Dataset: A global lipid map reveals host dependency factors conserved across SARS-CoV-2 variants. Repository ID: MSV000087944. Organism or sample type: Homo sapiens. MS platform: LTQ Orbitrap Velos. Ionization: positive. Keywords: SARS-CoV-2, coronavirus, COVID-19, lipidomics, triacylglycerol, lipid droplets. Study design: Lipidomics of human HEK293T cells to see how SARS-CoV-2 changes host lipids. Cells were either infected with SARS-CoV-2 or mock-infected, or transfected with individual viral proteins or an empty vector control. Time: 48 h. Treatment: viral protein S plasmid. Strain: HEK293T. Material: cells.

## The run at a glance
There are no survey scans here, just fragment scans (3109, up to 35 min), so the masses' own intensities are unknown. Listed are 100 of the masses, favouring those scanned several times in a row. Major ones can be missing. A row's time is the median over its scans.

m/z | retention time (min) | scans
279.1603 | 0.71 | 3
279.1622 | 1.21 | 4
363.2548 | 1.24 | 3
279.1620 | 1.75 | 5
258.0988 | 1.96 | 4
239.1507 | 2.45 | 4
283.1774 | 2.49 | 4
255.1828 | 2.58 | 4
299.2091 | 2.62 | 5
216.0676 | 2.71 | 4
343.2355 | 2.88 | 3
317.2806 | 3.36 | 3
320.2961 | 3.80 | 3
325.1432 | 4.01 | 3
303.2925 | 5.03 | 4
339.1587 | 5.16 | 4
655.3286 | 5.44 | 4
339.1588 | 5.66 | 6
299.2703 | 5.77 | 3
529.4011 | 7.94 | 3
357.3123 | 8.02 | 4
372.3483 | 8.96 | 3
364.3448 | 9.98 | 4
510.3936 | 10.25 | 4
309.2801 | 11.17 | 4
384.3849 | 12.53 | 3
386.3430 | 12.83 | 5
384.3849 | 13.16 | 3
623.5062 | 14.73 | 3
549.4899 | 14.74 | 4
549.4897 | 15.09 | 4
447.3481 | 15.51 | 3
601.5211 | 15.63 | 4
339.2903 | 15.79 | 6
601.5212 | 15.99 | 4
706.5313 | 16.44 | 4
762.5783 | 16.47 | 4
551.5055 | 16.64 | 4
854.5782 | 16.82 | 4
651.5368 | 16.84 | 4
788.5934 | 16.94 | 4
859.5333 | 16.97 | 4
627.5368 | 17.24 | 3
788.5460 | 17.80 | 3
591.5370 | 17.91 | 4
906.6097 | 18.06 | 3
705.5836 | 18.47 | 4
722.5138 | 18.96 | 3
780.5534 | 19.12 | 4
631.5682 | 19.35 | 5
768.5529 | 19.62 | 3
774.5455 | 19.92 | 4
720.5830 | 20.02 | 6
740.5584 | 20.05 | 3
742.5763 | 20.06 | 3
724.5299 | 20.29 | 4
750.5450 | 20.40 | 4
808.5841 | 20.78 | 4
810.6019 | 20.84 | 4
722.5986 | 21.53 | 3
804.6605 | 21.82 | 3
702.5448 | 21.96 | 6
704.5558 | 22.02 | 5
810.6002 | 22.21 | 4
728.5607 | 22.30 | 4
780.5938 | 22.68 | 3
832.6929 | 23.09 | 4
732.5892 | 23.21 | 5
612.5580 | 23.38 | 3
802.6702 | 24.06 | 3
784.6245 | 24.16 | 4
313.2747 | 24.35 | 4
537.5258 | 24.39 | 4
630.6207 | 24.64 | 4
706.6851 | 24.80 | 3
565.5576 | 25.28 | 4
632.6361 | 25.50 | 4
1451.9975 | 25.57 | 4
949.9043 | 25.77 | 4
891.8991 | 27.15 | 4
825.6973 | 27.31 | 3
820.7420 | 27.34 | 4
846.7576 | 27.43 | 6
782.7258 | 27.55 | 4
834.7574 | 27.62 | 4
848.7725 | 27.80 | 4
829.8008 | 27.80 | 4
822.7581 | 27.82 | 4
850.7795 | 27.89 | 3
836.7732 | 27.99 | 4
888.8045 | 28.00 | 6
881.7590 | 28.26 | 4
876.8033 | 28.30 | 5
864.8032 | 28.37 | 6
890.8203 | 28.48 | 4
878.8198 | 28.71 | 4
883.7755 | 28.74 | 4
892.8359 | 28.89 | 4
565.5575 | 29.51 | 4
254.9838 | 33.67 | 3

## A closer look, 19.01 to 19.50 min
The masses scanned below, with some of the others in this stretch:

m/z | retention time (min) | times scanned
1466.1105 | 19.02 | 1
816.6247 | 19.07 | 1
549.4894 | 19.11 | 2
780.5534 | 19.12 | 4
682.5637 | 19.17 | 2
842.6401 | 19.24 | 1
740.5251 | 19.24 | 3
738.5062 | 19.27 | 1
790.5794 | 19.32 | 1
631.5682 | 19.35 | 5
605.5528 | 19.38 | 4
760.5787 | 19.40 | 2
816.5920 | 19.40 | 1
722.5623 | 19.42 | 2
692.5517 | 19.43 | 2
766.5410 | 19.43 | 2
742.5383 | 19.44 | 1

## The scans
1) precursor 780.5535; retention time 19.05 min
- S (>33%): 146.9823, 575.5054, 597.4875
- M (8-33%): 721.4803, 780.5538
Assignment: C42H80NNaO8P+; most likely C42H80NO8P as [M+Na]+. No structure assigned. Likely class: Glycerophospholipids.
Annotated peaks: 146.9823 = C2H5NaO4P+; 575.5054 = C37H67O4+; 721.4803 = C39H71NaO8P+ (C3H9N lost); 780.5538 = C42H80NNaO8P+ (precursor)

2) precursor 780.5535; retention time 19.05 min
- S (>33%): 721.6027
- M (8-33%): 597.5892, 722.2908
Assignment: Ion formula C42H80NNaO8P+; adduct and structure open. This scan alone may not settle the call. Some main peaks are unassigned, so the spectrum may be mixed.

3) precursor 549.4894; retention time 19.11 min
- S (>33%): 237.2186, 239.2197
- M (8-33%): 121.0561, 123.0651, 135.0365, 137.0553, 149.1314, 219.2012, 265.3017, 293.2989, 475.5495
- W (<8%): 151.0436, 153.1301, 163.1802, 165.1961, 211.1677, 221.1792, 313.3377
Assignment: Ion formula C35H65O4+; adduct and structure open. This scan alone may not settle the call. Some main peaks are unassigned, so the spectrum may be mixed.

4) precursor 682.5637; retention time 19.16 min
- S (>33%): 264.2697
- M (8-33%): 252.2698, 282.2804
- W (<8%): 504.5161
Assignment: Likely the lipid HexCer 34:1;O2 (C40H77NO8, [M+H-H2O]+).
Annotated peaks: 252.2698 = C17H34N+; 264.2697 = C18H34N+; 282.2804 = C18H36NO+; 504.5161 = C34H66NO+

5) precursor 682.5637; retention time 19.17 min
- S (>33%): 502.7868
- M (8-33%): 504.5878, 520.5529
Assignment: Reads as inorganic or metal-containing ion. This scan alone may not settle the call.

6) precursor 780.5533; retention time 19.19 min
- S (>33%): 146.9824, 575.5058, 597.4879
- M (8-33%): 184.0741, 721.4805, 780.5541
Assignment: C42H80NNaO8P+; most likely C42H80NO8P as [M+Na]+. No structure assigned. Likely class: Glycerophospholipids.
Annotated peaks: 146.9824 = C2H5NaO4P+; 575.5058 = C37H67O4+; 721.4805 = C39H71NaO8P+ (C3H9N lost); 780.5541 = C42H80NNaO8P+ (precursor)

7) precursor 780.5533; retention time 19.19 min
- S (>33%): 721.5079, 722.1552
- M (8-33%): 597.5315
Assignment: Ion formula probably C42H80NNaO8P+. This scan alone may not settle the call.

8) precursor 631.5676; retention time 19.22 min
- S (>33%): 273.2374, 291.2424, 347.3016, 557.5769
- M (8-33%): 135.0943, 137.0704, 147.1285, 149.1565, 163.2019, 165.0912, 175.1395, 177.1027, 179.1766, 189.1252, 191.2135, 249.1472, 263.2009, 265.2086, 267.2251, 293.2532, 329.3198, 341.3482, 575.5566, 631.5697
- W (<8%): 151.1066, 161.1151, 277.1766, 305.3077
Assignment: Ion formula probably C41H75O4+. This scan alone may not settle the call. Some main peaks are unassigned, so the spectrum may be mixed.

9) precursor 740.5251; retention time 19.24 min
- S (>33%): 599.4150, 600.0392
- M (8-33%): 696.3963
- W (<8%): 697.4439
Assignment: Ion formula C41H75NO8P+; adduct and structure open. This scan alone may not settle the call. Some main peaks are unassigned, so the spectrum may be mixed.

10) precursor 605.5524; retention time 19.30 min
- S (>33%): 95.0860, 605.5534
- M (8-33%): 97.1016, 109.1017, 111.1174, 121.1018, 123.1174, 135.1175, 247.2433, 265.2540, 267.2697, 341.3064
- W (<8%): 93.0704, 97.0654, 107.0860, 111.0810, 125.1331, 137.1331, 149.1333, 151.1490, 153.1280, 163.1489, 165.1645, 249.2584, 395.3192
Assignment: C39H73O4+; most likely C39H74O5 as [M+H-H2O]+. No structure assigned. Likely class: Glycerolipids.
Annotated peaks: 93.0704 = C7H9+; 95.0860 = C7H11+; 97.0654 = C6H9O+; 97.1016 = C7H13+; 107.0860 = C8H11+; 109.1017 = C8H13+; 111.0810 = C7H11O+; 111.1174 = C8H15+; 121.1018 = C9H13+; 123.1174 = C9H15+; 125.1331 = C9H17+; 135.1175 = C10H15+; 137.1331 = C10H17+; 149.1333 = C11H17+; 151.1490 = C11H19+; 153.1280 = C10H17O+; 163.1489 = C12H19+; 165.1645 = C12H21+; 247.2433 = C18H31+; 249.2584 = C18H33+; 265.2540 = C18H33O+; 267.2697 = C18H35O+; 341.3064 = C21H41O3+; 605.5534 = C39H73O4+ (precursor)

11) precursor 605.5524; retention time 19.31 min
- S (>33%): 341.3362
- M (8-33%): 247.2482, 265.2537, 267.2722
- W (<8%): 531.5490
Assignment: Ion formula probably C39H73O4+. Some main peaks are unassigned, so the spectrum may be mixed.

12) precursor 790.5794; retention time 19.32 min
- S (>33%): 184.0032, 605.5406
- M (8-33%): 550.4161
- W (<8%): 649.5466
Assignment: Ion formula probably C46H81NO7P+. Likely class: Glycerophospholipids. This scan alone may not settle the call.
Annotated peaks: 550.4161 = C33H59O4P+•; 605.5406 = C38H71NO4+•

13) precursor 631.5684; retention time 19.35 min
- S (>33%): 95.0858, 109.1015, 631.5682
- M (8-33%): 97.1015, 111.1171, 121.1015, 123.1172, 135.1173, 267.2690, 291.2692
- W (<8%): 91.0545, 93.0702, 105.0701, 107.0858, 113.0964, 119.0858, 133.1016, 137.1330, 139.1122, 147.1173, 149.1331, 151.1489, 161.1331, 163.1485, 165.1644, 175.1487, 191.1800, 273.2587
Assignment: C41H75O4+; most likely C41H76O5 as [M+H-H2O]+. No structure assigned. Likely class: Glycerolipids.
Annotated peaks: 91.0545 = C7H7+; 93.0702 = C7H9+; 95.0858 = C7H11+; 97.1015 = C7H13+; 105.0701 = C8H9+; 107.0858 = C8H11+; 109.1015 = C8H13+; 111.1171 = C8H15+; 113.0964 = C7H13O+; 119.0858 = C9H11+; 121.1015 = C9H13+; 123.1172 = C9H15+; 133.1016 = C10H13+; 135.1173 = C10H15+; 137.1330 = C10H17+; 139.1122 = C9H15O+; 147.1173 = C11H15+; 149.1331 = C11H17+; 151.1489 = C11H19+; 161.1331 = C12H17+; 163.1485 = C12H19+; 165.1644 = C12H21+; 175.1487 = C13H19+; 191.1800 = C14H23+; 267.2690 = C18H35O+; 273.2587 = C20H33+; 291.2692 = C20H35O+; 631.5682 = C41H75O4+ (precursor)

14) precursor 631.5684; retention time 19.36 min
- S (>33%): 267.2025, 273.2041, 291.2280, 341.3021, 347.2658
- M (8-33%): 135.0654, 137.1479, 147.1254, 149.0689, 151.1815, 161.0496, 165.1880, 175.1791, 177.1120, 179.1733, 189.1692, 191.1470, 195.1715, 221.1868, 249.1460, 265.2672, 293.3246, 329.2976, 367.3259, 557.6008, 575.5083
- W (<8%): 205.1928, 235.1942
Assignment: Ion formula probably C41H75O4+. Some main peaks are unassigned, so the spectrum may be mixed.

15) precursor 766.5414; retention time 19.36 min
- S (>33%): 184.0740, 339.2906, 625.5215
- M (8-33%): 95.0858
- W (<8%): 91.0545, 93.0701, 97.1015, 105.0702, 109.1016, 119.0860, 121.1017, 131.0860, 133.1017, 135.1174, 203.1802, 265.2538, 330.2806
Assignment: Ion formula C43H77NO8P+; adduct and structure open. Likely class: Glycerophospholipids.
Annotated peaks: 91.0545 = C7H7+; 93.0701 = C7H9+; 95.0858 = C7H11+; 97.1015 = C7H13+; 105.0702 = C8H9+; 109.1016 = C8H13+; 119.0860 = C9H11+; 121.1017 = C9H13+; 131.0860 = C10H11+; 133.1017 = C10H13+; 135.1174 = C10H15+; 184.0740 = C5H15NO4P+; 203.1802 = C15H23+; 265.2538 = C18H33O+; 330.2806 = C22H36NO+; 339.2906 = C21H39O3+; 625.5215 = C41H69O4+

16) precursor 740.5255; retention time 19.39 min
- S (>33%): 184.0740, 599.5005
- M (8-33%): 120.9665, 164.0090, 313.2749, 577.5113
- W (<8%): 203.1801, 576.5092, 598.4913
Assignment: Ion formula C41H75NO8P+; adduct and structure open. Likely class: Glycerophospholipids.
Annotated peaks: 184.0740 = C5H15NO4P+; 203.1801 = C15H23+; 313.2749 = C19H37O3+

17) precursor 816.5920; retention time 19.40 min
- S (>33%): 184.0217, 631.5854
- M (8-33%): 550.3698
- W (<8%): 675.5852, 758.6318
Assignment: Ion formula probably C48H83NO7P+. This scan alone may not settle the call.

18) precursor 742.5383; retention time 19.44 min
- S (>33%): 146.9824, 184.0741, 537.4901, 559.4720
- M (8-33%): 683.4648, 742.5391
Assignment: Ion formula probably C39H78NNaO8P+. Likely class: Glycerophospholipids.
Annotated peaks: 146.9824 = C2H5NaO4P+; 537.4901 = C34H65O4+; 559.4720 = C34H64NaO4+; 683.4648 = C36H69NaO8P+ (C3H9N lost); 742.5391 = C39H78NNaO8P+ (precursor)

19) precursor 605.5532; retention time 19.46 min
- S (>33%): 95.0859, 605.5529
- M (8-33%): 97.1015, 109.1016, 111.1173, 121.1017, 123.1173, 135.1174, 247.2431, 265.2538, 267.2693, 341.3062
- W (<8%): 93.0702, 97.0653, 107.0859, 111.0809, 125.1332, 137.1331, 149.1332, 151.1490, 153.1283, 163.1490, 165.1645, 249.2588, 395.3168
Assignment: Ion formula C39H73O4+; adduct and structure open. Likely class: Glycerolipids.
Annotated peaks: 93.0702 = C7H9+; 95.0859 = C7H11+; 97.0653 = C6H9O+; 97.1015 = C7H13+; 107.0859 = C8H11+; 109.1016 = C8H13+; 111.0809 = C7H11O+; 111.1173 = C8H15+; 121.1017 = C9H13+; 123.1173 = C9H15+; 125.1332 = C9H17+; 135.1174 = C10H15+; 137.1331 = C10H17+; 149.1332 = C11H17+; 151.1490 = C11H19+; 153.1283 = C10H17O+; 163.1490 = C12H19+; 165.1645 = C12H21+; 247.2431 = C18H31+; 249.2588 = C18H33+; 265.2538 = C18H33O+; 267.2693 = C18H35O+; 341.3062 = C21H41O3+; 395.3168 = C24H43O4+; 605.5529 = C39H73O4+ (precursor)

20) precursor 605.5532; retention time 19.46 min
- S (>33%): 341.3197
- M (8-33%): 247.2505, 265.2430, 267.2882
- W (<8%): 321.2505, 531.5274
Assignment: Ion formula C39H73O4+; adduct and structure open. This scan alone may not settle the call. Some main peaks are unassigned, so the spectrum may be mixed.

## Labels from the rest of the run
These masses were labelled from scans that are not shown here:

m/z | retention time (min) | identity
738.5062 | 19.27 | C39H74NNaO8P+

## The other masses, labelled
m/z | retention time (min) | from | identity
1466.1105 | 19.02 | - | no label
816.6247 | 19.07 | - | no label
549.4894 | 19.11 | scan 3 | probably C35H65O4+ (the spectrum may be mixed)
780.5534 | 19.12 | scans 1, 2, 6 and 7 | probably C42H80NO8P [M+Na]+
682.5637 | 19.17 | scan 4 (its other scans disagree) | likely HexCer 34:1;O2, C40H77NO8 [M+H-H2O]+
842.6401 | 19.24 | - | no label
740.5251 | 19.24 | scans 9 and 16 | probably C41H75NO8P+ (the spectrum may be mixed)
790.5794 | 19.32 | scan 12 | tentatively C46H81NO7P+
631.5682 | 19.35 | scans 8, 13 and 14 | probably C41H76O5 [M+H-H2O]+
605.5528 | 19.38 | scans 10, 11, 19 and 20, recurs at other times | probably C39H74O5 [M+H-H2O]+ (perhaps background, or a peak's tail)
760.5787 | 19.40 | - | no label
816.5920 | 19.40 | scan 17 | tentatively C48H83NO7P+
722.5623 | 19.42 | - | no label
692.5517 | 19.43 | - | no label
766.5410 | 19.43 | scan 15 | C43H77NO8P+
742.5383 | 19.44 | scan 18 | tentatively C39H78NNaO8P+